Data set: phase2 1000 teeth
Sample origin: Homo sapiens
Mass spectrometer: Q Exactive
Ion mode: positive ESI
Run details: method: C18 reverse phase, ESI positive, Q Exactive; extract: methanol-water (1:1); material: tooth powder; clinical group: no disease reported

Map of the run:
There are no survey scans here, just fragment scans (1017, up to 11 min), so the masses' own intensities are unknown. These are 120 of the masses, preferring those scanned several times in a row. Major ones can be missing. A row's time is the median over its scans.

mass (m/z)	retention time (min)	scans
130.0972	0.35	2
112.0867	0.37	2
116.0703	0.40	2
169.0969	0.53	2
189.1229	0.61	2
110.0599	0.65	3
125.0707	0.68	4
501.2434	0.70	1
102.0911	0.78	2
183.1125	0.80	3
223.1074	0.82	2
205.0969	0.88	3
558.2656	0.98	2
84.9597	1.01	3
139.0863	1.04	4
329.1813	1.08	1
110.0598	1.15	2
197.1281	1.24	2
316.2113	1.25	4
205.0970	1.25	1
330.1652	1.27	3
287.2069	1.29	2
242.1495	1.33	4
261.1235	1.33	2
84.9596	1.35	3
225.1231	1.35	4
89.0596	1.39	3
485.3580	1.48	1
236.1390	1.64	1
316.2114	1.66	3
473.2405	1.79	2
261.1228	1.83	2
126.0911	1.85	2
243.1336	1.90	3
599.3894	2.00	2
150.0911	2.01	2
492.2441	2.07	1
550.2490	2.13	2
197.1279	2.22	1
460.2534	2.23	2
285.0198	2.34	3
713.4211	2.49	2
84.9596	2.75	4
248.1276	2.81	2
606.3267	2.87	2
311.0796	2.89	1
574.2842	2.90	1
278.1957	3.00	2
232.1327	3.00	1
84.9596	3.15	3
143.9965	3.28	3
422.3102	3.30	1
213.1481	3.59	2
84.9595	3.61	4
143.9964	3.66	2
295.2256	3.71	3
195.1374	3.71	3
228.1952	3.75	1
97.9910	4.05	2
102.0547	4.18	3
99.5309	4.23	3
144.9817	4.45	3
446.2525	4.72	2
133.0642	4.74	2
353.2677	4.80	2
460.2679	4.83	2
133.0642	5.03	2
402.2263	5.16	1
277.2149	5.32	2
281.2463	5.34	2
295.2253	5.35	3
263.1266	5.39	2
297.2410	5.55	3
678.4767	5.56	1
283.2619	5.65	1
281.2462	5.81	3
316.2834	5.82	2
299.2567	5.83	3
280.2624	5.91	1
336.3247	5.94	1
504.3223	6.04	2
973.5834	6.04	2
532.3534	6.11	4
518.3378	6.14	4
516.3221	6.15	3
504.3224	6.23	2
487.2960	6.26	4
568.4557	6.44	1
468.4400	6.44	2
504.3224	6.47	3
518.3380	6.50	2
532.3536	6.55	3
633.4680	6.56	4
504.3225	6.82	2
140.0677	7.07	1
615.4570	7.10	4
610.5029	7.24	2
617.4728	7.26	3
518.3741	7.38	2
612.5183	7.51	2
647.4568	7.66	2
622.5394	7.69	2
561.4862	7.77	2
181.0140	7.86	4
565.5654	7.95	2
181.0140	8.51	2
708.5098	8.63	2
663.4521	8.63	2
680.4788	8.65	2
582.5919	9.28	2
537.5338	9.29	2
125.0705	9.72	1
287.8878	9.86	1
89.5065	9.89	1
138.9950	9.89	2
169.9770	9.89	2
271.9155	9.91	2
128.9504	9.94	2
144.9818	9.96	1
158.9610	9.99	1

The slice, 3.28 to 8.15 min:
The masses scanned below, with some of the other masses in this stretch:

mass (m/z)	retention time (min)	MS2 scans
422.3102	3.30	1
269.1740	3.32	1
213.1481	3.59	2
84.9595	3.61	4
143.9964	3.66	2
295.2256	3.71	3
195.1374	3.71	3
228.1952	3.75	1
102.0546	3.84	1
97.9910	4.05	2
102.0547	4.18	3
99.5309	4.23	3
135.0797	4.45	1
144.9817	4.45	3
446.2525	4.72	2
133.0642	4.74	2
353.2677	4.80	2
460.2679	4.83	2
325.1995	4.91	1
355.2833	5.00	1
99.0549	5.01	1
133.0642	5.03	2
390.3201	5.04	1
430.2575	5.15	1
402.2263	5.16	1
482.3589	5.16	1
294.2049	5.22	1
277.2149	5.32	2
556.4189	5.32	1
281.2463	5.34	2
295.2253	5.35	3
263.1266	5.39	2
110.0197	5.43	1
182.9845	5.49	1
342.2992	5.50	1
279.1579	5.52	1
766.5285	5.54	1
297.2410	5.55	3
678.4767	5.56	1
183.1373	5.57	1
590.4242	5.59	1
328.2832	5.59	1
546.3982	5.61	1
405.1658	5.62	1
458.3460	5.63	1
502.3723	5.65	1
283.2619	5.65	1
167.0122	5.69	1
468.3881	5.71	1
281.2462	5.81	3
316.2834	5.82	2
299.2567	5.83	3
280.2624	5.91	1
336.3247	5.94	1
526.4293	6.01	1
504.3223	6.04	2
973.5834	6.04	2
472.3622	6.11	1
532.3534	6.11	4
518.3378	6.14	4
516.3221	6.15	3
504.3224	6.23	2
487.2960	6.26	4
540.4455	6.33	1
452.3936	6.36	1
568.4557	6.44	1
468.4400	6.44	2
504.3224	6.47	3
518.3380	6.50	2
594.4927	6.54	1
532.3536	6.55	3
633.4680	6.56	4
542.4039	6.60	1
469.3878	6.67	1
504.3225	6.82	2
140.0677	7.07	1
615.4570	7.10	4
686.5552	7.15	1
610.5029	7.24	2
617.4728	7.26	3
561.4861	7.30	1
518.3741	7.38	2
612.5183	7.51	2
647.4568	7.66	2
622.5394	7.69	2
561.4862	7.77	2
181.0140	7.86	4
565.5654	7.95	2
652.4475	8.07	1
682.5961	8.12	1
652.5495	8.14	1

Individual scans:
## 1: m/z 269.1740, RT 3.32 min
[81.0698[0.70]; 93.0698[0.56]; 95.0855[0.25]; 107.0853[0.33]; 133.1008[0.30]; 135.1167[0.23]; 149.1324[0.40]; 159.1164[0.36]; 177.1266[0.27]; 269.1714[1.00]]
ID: Fragments with one fitting formula: 149.1324 C11H17+, 135.1167 C10H15+, 133.1008 C10H13+, 107.0853 C8H11+, 95.0855 C7H11+, 93.0698 C7H9+, 81.0698 C6H9+. No confident formula. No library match.

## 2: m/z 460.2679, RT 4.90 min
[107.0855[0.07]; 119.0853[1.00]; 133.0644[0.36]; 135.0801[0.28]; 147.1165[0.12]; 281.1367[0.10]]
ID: Ion C26H38NO6+, likely [M+NH4]+ of C26H34O6; structure open. A better scan would help confirm this.
Peaks: 107.0855 = C8H11+ | 119.0853 = C9H11+ | 133.0644 = C9H9O+ | 135.0801 = C9H11O+ | 147.1165 = C11H15+ | 281.1367 = C15H21O5+

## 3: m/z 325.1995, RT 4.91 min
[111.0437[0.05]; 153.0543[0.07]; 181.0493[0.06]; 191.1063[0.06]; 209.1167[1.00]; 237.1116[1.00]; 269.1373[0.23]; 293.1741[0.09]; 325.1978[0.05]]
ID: Ion C18H29O5+, likely [M+H]+ of C18H28O5; structure open.
Peaks: 111.0437 = C6H7O2+ | 153.0543 = C8H9O3+ | 181.0493 = C9H9O4+ | 191.1063 = C12H15O2+ | 209.1167 = C12H17O3+ | 237.1116 = C13H17O4+ (loss of C5H12O) | 269.1373 = C14H21O5+ (loss of C4H8) | 293.1741 = C17H25O4+ (loss of CH4O) | 325.1978 = C18H29O5+ (precursor)

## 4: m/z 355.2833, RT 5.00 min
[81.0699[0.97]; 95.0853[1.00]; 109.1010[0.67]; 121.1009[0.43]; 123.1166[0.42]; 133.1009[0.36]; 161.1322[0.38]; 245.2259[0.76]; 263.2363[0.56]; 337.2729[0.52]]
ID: Ion C21H39O4+, likely [M+H]+ of C21H38O4; structure open.
Peaks: 81.0699 = C6H9+ | 95.0853 = C7H11+ | 109.1010 = C8H13+ | 121.1009 = C9H13+ | 123.1166 = C9H15+ | 133.1009 = C10H13+ | 161.1322 = C12H17+ | 245.2259 = C18H29+ | 263.2363 = C18H31O+ (loss of C3H8O3) | 337.2729 = C21H37O3+ (loss of H2O)

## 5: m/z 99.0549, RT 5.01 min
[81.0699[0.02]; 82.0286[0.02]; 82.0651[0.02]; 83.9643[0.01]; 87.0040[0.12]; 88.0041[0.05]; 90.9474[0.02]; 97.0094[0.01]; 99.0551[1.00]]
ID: Ion C4H7N2O+, likely [M+H]+ of C4H6N2O; structure open.

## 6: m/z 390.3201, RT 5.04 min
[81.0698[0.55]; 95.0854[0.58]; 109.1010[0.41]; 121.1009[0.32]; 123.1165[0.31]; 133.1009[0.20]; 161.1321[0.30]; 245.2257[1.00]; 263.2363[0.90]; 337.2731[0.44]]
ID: Likely the lipid MG 18:1;O (C21H40O5, [M+NH4]+).
Peaks: 81.0698 = C6H9+ | 95.0854 = C7H11+ | 109.1010 = C8H13+ | 121.1009 = C9H13+ | 123.1165 = C9H15+ | 133.1009 = C10H13+ | 161.1321 = C12H17+ | 245.2257 = C18H29+ | 263.2363 = C18H31O+ | 337.2731 = C21H37O3+ (loss of 2 H2O + NH3)

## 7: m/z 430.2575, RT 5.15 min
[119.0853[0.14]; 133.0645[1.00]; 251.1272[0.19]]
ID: Ion formula probably C25H36NO5+.
Peaks: 119.0853 = C9H11+ | 133.0645 = C9H9O+ | 251.1272 = C14H19O4+

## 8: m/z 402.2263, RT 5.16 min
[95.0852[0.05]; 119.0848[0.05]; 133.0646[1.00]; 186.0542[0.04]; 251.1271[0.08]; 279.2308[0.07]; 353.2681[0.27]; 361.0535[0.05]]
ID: Ion C23H32NO5+, likely [M+NH4]+ of C23H28O5; structure open. Likely class: Benzene and substituted derivatives. A better scan would help confirm this.
Chance of each structure for C23H28O5 [M+NH4]+: C=C(C)C(=O)OCCOc1ccc(C(C)(C)c2ccc(OCCO)cc2)cc1 (in silico): 18% | none of these: 82%
Peaks: 95.0852 = C7H11+ | 119.0848 = C9H11+ | 133.0646 = C9H9O+ | 186.0542 = C11H8NO2+ | 251.1271 = C14H19O4+

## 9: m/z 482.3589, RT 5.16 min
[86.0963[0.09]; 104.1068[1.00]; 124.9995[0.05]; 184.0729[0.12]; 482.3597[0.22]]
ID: Likely the lipid LPC O-16:0 (C24H52NO6P, [M+H]+).
Peaks: 86.0963 = C5H12N+ | 104.1068 = C5H14NO+ | 124.9995 = C2H6O4P+ | 184.0729 = C5H15NO4P+ | 482.3597 = C24H53NO6P+ (precursor)

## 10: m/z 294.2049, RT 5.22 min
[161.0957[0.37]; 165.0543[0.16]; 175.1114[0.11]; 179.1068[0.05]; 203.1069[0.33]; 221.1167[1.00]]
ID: Tentative formulas, best first: C17H28NO3+ 0.79. Top candidate: [M+H]+ of C17H27NO3. Assuming C17H28NO3+: fragment formulas: 221.1167 C13H17O3+, 179.1068 C11H15O2+, 175.1114 C12H15O+, 165.0543 C9H9O3+, 161.0957 C11H13O+. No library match.

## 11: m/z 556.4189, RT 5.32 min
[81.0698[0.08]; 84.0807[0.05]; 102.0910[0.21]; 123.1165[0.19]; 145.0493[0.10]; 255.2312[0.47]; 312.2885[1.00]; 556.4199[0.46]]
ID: Ion C31H58NO7+, likely [M+H]+ of C31H57NO7; structure open.
Chance of each structure for C31H57NO7 [M+H]+: CCCCCCCCCCCCCC(=O)OCCN1C(C)(C)CC(OC(=O)CCC(=O)OCCO)CC1(C)C (in silico): 18% | none of these: 82%
Peaks: 81.0698 = C6H9+ | 84.0807 = C5H10N+ | 102.0910 = C5H12NO+ | 123.1165 = C9H15+ | 145.0493 = C6H9O4+ | 255.2312 = C16H31O2+ | 312.2885 = C19H38NO2+ | 556.4199 = C31H58NO7+ (precursor)

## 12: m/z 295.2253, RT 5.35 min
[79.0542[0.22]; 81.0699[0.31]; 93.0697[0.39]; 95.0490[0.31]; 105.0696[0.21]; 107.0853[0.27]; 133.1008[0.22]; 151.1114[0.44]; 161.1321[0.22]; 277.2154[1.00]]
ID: A weak lead: FA 18:3;O, C18H30O3, [M+H]+.
Peaks: 79.0542 = C6H7+ | 81.0699 = C6H9+ | 93.0697 = C7H9+ | 95.0490 = C6H7O+ | 105.0696 = C8H9+ | 107.0853 = C8H11+ | 133.1008 = C10H13+ | 151.1114 = C10H15O+ | 161.1321 = C12H17+ | 277.2154 = C18H29O2+ (loss of H2O)

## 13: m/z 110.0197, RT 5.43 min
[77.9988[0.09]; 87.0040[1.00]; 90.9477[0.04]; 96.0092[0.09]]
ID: Reads as inorganic or metal-containing ion.

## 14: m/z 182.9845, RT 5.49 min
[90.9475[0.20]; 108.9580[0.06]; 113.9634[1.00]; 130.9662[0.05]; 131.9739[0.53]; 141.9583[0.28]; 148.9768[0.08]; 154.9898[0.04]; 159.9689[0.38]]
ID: Reads as inorganic or metal-containing ion.

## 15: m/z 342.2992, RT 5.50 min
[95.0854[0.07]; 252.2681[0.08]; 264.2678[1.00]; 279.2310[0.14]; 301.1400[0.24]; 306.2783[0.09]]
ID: Ion C20H40NO3+, likely [M+H]+ of C20H39NO3; structure open. Likely class: Sphingolipids.
Peaks: 95.0854 = C7H11+ | 252.2681 = C17H34N+ (loss of C3H6O3) | 264.2678 = C18H34N+ (loss of C2H6O3) | 279.2310 = C18H31O2+ | 306.2783 = C20H36NO+ (loss of 2 H2O)

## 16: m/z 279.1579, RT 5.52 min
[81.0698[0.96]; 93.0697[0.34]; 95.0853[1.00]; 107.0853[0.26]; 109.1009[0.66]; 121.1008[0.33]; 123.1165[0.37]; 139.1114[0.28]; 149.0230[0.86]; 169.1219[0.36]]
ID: Ion C16H23O4+, likely [M+H]+ of C16H22O4; structure open.
Peaks: 81.0698 = C6H9+ | 93.0697 = C7H9+ | 95.0853 = C7H11+ | 107.0853 = C8H11+ | 109.1009 = C8H13+ | 121.1008 = C9H13+ | 123.1165 = C9H15+ | 139.1114 = C9H15O+ | 149.0230 = C8H5O3+ | 169.1219 = C10H17O2+

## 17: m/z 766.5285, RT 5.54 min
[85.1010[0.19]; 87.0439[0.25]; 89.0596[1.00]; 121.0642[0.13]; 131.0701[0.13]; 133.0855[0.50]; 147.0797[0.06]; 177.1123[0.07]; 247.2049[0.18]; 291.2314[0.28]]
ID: Tentatively CCCCCCCCCc1ccc(OCCOCCOCCOCCOCCOCCOCCOCCOCCOCCOCCOCCO)cc1 or a related isomer (C39H72O13, [M+NH4]+).
Chance of each structure for C39H72O13 [M+NH4]+: CCCCCCCCCc1ccc(OCCOCCOCCOCCOCCOCCOCCOCCOCCOCCOCCOCCO)cc1: 33% | CCCCCCC(C)(C)c1ccc(OCCOCCOCCOCCOCCOCCOCCOCCOCCOCCOCCOCCO)cc1: 4% | none of these: 63%
Peaks: 85.1010 = C6H13+ | 87.0439 = C4H7O2+ | 89.0596 = C4H9O2+ | 121.0642 = C8H9O+ | 131.0701 = C6H11O3+ | 133.0855 = C6H13O3+ | 147.0797 = C10H11O+ | 177.1123 = C8H17O4+ | 247.2049 = C17H27O+ | 291.2314 = C19H31O2+

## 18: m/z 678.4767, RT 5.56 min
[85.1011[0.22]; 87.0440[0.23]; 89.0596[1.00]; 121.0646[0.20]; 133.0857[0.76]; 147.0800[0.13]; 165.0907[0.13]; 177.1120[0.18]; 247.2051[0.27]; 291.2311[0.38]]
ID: Tentatively CCCCCCCCCc1ccc(OCCOCCOCCOCCOCCOCCOCCOCCOCCOCCO)cc1 or a related isomer (C35H64O11, [M+NH4]+). Likely class: Phenol ethers.
Chance of each structure for C35H64O11 [M+NH4]+: CCCCCCCCCc1ccc(OCCOCCOCCOCCOCCOCCOCCOCCOCCOCCO)cc1: 18% | CCCCCCC(C)(C)c1ccc(OCCOCCOCCOCCOCCOCCOCCOCCOCCOCCO)cc1: 14% | CC(C)CC(C)CC(C)c1ccc(OCCOCCOCCOCCOCCOCCOCCOCCOCCOCCO)cc1: 6% | none of these: 62%
Peaks: 85.1011 = C6H13+ | 87.0440 = C4H7O2+ | 89.0596 = C4H9O2+ | 121.0646 = C8H9O+ | 133.0857 = C6H13O3+ | 147.0800 = C10H11O+ | 165.0907 = C10H13O2+ | 177.1120 = C8H17O4+ | 247.2051 = C17H27O+ | 291.2311 = C19H31O2+

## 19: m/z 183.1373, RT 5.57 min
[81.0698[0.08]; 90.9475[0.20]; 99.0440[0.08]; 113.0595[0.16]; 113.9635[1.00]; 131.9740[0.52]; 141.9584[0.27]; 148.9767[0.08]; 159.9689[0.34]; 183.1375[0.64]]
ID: Ion C11H19O2+, likely [M+H]+ of C11H18O2; structure open. Much of the strong signal is not assigned to this ion.

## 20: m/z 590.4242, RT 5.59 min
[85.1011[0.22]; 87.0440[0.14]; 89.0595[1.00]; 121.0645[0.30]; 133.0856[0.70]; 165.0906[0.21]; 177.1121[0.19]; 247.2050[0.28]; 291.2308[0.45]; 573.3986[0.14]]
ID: Tentatively CCCCCCCCCc1ccc(OCCOCCOCCOCCOCCOCCOCCOCCO)cc1 or a related isomer (C31H56O9, [M+NH4]+). Likely class: Phenol ethers.
Chance of each structure for C31H56O9 [M+NH4]+: CCCCCCCCCc1ccc(OCCOCCOCCOCCOCCOCCOCCOCCO)cc1: 30% | CCCCCCC(C)(C)c1ccc(OCCOCCOCCOCCOCCOCCOCCOCCO)cc1: 20% | none of these: 50%
Peaks: 85.1011 = C6H13+ | 87.0440 = C4H7O2+ | 121.0645 = C8H9O+ | 165.0906 = C10H13O2+ | 247.2050 = C17H27O+ | 291.2308 = C19H31O2+ | 573.3986 = C31H57O9+ (loss of NH3)

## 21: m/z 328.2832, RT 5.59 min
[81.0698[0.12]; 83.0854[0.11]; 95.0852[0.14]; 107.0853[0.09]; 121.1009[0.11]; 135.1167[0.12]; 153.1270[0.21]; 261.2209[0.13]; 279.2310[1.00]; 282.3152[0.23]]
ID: Ion C19H38NO3+, likely [M+NH4]+ of C19H34O3; structure open. Likely class: Fatty Acyls.
Peaks: 81.0698 = C6H9+ | 83.0854 = C6H11+ | 95.0852 = C7H11+ | 107.0853 = C8H11+ | 121.1009 = C9H13+ | 135.1167 = C10H15+ | 153.1270 = C10H17O+ | 261.2209 = C18H29O+ | 279.2310 = C18H31O2+

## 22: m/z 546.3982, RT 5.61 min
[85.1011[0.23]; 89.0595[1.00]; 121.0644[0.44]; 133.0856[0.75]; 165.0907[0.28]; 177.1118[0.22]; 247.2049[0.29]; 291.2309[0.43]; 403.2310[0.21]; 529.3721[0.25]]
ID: Tentatively CCCCCCCCCc1ccc(OCCOCCOCCOCCOCCOCCOCCO)cc1 or a related isomer (C29H52O8, [M+NH4]+). Likely class: Benzene and substituted derivatives.
Chance of each structure for C29H52O8 [M+NH4]+: CCCCCCCCCc1ccc(OCCOCCOCCOCCOCCOCCOCCO)cc1: 22% | CCCCCCC(C)(C)c1ccc(OCCOCCOCCOCCOCCOCCOCCO)cc1: 18% | none of these: 60%
Peaks: 85.1011 = C6H13+ | 121.0644 = C8H9O+ | 165.0907 = C10H13O2+ | 247.2049 = C17H27O+ | 291.2309 = C19H31O2+ | 403.2310 = C20H35O8+ | 529.3721 = C29H53O8+ (loss of NH3)

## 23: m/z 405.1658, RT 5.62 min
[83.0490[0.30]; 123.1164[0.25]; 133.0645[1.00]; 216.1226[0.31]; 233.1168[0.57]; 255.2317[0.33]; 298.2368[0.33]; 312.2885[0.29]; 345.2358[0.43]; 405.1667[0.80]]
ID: Ion formula probably C23H26NaO5+. A better scan would help confirm this.
Chance of each structure for C23H26O5 [M+Na]+: COc1ccc(C2CC(=O)c3c(OC)cc(OC)c(CC=C(C)C)c3O2)cc1: 13% | none of these: 87%
Peaks: 83.0490 = C5H7O+ | 123.1164 = C9H15+ | 133.0645 = C9H9O+ | 233.1168 = C14H17O3+ | 405.1667 = C23H26NaO5+ (precursor)

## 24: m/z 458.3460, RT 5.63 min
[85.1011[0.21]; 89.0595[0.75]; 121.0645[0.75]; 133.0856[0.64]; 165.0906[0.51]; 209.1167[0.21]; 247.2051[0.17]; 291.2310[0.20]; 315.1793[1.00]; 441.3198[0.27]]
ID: Ion C25H48NO6+, likely [M+NH4]+ of C25H44O6; structure open. Likely class: Benzene and substituted derivatives.
Chance of each structure for C25H44O6 [M+NH4]+: CCCCCCC(C)(C)c1ccc(OCCOCCOCCOCCOCCO)cc1: 28% | CCCCCCCCCc1ccc(OCCOCCOCCOCCOCCO)cc1: 14% | none of these: 58%
Peaks: 85.1011 = C6H13+ | 121.0645 = C8H9O+ | 165.0906 = C10H13O2+ | 209.1167 = C12H17O3+ | 247.2051 = C17H27O+ | 315.1793 = C16H27O6+ | 441.3198 = C25H45O6+ (loss of NH3)

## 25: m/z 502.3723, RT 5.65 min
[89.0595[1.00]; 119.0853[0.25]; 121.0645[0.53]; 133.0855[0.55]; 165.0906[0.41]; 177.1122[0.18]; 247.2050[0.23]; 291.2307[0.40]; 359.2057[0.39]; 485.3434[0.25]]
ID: Ion C27H52NO7+, likely [M+NH4]+ of C27H48O7; structure open. Likely class: Benzene and substituted derivatives.
Chance of each structure for C27H48O7 [M+NH4]+: CCCCCCC(C)(C)c1ccc(OCCOCCOCCOCCOCCOCCO)cc1: 21% | CCCCCCCCCc1ccc(OCCOCCOCCOCCOCCOCCO)cc1: 14% | none of these: 65%
Peaks: 119.0853 = C9H11+ | 121.0645 = C8H9O+ | 165.0906 = C10H13O2+ | 247.2050 = C17H27O+ | 359.2057 = C18H31O7+

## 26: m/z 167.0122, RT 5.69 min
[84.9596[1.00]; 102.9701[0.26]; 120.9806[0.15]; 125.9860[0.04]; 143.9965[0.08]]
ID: Reads as inorganic or metal-containing ion.

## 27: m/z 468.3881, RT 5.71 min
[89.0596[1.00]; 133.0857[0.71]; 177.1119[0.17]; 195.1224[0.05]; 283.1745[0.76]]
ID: Ion C24H54NO7+, likely [M+NH4]+ of C24H50O7; structure open. Likely class: Organooxygen compounds.
Chance of each structure for C24H50O7 [M+NH4]+: Hexaethylene glycol monododecyl ether, CCCCCCCCCCCCOCCOCCOCCOCCOCCOCCO: 38% | CCCCCCCCCCC(C)OCCOCCOCCOCCOCCOCCO (in silico): 5% | none of these: 57%
Peaks: 195.1224 = C8H19O5+ | 283.1745 = C12H27O7+

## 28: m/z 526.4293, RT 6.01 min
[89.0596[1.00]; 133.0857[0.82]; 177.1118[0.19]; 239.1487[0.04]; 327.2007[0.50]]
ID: Ion C27H60NO8+, likely [M+NH4]+ of C27H56O8; structure open. Likely class: Organooxygen compounds.
Chance of each structure for C27H56O8 [M+NH4]+: CCCCCCCCCCCCCOCCOCCOCCOCCOCCOCCOCCO: 19% | CCCCCCCCCCCC(C)OCCOCCOCCOCCOCCOCCOCCO (in silico): 10% | none of these: 71%
Peaks: 239.1487 = C10H23O6+ | 327.2007 = C14H31O8+

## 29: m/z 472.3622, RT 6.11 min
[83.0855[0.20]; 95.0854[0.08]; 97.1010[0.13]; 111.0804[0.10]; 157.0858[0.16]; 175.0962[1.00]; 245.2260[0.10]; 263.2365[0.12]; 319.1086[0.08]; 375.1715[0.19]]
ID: Ion C26H50NO6+, likely [M+NH4]+ of C26H46O6; structure open. Likely class: Fatty Acyls.
Peaks: 83.0855 = C6H11+ | 95.0854 = C7H11+ | 97.1010 = C7H13+ | 111.0804 = C7H11O+ | 157.0858 = C8H13O3+ | 175.0962 = C8H15O4+ | 245.2260 = C18H29+ | 263.2365 = C18H31O+

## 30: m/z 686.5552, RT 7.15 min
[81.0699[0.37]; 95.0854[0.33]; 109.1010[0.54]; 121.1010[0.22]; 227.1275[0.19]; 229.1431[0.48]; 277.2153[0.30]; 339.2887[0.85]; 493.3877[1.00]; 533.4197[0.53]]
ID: Ion formula probably C39H76NO8+.
Peaks: 81.0699 = C6H9+ | 95.0854 = C7H11+ | 109.1010 = C8H13+ | 121.1010 = C9H13+ | 227.1275 = C12H19O4+ | 229.1431 = C12H21O4+ | 277.2153 = C18H29O2+ | 339.2887 = C21H39O3+

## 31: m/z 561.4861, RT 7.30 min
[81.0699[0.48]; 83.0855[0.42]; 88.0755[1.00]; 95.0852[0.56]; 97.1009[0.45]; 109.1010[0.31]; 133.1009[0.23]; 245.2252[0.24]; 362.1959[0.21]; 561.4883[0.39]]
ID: Ion formula C36H65O4+; adduct and structure open. Likely class: Fatty Acyls.
Peaks: 81.0699 = C6H9+ | 83.0855 = C6H11+ | 95.0852 = C7H11+ | 97.1009 = C7H13+ | 109.1010 = C8H13+ | 133.1009 = C10H13+ | 245.2252 = C18H29+ | 561.4883 = C36H65O4+ (precursor)

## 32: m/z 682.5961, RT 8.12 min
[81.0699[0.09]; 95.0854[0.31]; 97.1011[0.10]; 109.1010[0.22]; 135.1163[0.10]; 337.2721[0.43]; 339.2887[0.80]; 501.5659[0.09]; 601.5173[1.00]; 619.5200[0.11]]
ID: Ion C41H80NO6+, likely [M+NH4]+ of C41H76O6; structure open.
Peaks: 81.0699 = C6H9+ | 95.0854 = C7H11+ | 97.1011 = C7H13+ | 109.1010 = C8H13+ | 135.1163 = C10H15+ | 337.2721 = C21H37O3+ | 339.2887 = C21H39O3+ | 601.5173 = C39H69O4+

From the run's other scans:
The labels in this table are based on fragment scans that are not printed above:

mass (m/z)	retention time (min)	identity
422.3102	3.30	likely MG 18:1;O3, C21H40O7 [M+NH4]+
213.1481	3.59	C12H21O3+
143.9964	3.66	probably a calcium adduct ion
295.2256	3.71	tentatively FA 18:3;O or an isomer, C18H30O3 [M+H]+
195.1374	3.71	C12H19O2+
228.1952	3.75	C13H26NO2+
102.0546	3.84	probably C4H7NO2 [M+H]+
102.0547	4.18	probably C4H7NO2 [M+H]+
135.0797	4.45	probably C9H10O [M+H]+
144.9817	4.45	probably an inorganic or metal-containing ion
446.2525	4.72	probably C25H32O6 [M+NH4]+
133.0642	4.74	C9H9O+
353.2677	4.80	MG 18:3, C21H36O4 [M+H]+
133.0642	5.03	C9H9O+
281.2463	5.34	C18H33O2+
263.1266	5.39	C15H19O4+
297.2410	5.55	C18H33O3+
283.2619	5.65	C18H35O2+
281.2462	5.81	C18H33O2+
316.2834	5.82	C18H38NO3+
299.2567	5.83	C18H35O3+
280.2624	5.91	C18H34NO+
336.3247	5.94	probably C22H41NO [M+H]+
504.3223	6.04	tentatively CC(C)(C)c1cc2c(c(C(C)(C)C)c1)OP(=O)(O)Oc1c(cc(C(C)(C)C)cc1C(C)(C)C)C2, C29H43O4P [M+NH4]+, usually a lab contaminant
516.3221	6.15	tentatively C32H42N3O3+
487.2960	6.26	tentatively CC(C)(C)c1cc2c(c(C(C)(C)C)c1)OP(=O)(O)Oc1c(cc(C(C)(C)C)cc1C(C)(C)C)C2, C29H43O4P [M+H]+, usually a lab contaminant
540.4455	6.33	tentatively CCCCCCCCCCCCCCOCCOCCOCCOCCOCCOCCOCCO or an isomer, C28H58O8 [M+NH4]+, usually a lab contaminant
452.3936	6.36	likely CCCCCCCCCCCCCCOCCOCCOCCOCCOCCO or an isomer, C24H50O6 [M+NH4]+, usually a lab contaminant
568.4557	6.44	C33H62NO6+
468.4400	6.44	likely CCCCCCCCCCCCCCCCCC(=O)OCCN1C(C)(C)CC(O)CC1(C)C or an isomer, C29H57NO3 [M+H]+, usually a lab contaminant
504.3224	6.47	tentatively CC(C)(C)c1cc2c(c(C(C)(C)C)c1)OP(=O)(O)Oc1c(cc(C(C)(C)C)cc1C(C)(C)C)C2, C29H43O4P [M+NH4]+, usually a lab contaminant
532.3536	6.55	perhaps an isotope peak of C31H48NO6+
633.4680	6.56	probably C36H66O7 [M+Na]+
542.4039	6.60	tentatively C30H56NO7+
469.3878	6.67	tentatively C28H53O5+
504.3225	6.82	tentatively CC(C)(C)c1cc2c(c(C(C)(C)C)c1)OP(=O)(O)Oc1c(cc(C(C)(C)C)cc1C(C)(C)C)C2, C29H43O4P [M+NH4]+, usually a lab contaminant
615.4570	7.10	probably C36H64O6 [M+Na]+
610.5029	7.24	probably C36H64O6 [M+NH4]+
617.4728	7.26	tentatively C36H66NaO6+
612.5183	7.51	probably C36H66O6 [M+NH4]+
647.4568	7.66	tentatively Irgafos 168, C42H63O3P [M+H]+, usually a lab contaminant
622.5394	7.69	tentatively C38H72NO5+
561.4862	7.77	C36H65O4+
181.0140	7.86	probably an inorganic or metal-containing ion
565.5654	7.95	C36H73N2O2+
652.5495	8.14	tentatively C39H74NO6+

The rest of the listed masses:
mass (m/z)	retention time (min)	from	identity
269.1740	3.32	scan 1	no label
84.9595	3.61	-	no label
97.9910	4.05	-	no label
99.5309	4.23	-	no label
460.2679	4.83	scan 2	probably C26H34O6 [M+NH4]+
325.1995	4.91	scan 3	probably C18H28O5 [M+H]+
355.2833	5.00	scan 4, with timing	probably [M+H-H2O]+ of the molecule that gives 390.3201 (likely MG 18:1;O)
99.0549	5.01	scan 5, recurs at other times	probably C4H6N2O [M+H]+ (perhaps background, or a peak's tail)
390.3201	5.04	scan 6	likely MG 18:1;O, C21H40O5 [M+NH4]+
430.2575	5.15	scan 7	tentatively C25H36NO5+
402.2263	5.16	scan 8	probably C23H28O5 [M+NH4]+
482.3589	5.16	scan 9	likely LPC O-16:0, C24H52NO6P [M+H]+
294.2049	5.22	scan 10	no label
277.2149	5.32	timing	probably [M+H-H2O]+ of the molecule that gives 295.2253 (tentatively FA 18:3;O)
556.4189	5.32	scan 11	probably C31H57NO7 [M+H]+
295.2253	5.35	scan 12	tentatively FA 18:3;O, C18H30O3 [M+H]+
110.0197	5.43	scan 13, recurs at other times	probably an inorganic or metal-containing ion (perhaps background, or a peak's tail)
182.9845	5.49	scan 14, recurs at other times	probably an inorganic or metal-containing ion (perhaps background, or a peak's tail)
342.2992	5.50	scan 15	probably C20H39NO3 [M+H]+
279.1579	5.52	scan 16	probably C16H22O4 [M+H]+
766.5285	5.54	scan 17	tentatively CCCCCCCCCc1ccc(OCCOCCOCCOCCOCCOCCOCCOCCOCCOCCOCCOCCO)cc1 or an isomer, C39H72O13 [M+NH4]+, usually a lab contaminant
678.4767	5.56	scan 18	tentatively CCCCCCCCCc1ccc(OCCOCCOCCOCCOCCOCCOCCOCCOCCOCCO)cc1 or an isomer, C35H64O11 [M+NH4]+, usually a lab contaminant
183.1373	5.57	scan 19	probably C11H18O2 [M+H]+ (the spectrum may be mixed)
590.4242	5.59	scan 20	tentatively CCCCCCCCCc1ccc(OCCOCCOCCOCCOCCOCCOCCOCCO)cc1 or an isomer, C31H56O9 [M+NH4]+, usually a lab contaminant
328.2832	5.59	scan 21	probably C19H34O3 [M+NH4]+
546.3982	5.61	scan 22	tentatively CCCCCCCCCc1ccc(OCCOCCOCCOCCOCCOCCOCCO)cc1 or an isomer, C29H52O8 [M+NH4]+, usually a lab contaminant
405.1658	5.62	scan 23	tentatively C23H26NaO5+
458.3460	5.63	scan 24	probably C25H44O6 [M+NH4]+, in a PEG-type series, so probably a contaminant
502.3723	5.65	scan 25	probably C27H48O7 [M+NH4]+, in a PEG-type series, so probably a contaminant
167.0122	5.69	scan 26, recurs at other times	probably an inorganic or metal-containing ion (perhaps background, or a peak's tail)
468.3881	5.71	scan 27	probably C24H50O7 [M+NH4]+
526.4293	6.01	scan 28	probably C27H56O8 [M+NH4]+
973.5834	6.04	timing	probably [2M+H]+ of the molecule that gives 504.3223 (C29H43O4P), usually a lab contaminant
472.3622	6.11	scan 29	probably C26H46O6 [M+NH4]+
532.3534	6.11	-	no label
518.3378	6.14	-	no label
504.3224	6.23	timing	probably [M+NH4]+ of the molecule that gives 487.2960 (C29H43O4P), usually a lab contaminant
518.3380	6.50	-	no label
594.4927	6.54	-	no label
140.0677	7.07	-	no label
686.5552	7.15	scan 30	tentatively C39H76NO8+
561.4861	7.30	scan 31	C36H65O4+
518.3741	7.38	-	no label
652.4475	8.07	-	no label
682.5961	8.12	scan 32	probably C41H76O6 [M+NH4]+

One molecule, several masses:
- At 5.04 min, 2 masses probably come from one molecule, likely MG 18:1;O (C21H40O5): 390.3201 [M+NH4]+ and 355.2833 [M+H-H2O]+.
- At 5.35 min, 2 masses probably come from one molecule, tentatively FA 18:3;O (C18H30O3): 295.2253 [M+H]+ and 277.2149 [M+H-H2O]+.
- At 6.04 min, 2 masses probably come from one molecule, tentatively CC(C)(C)c1cc2c(c(C(C)(C)C)c1)OP(=O)(O)Oc1c(cc(C(C)(C)C)cc1C(C)(C)C)C2 (C29H43O4P), usually a lab contaminant: 504.3223 [M+NH4]+ and 973.5834 [2M+H]+.
- At 6.26 min, 2 masses probably come from one molecule, tentatively CC(C)(C)c1cc2c(c(C(C)(C)C)c1)OP(=O)(O)Oc1c(cc(C(C)(C)C)cc1C(C)(C)C)C2 (C29H43O4P), usually a lab contaminant: 487.2960 [M+H]+ and 504.3224 [M+NH4]+.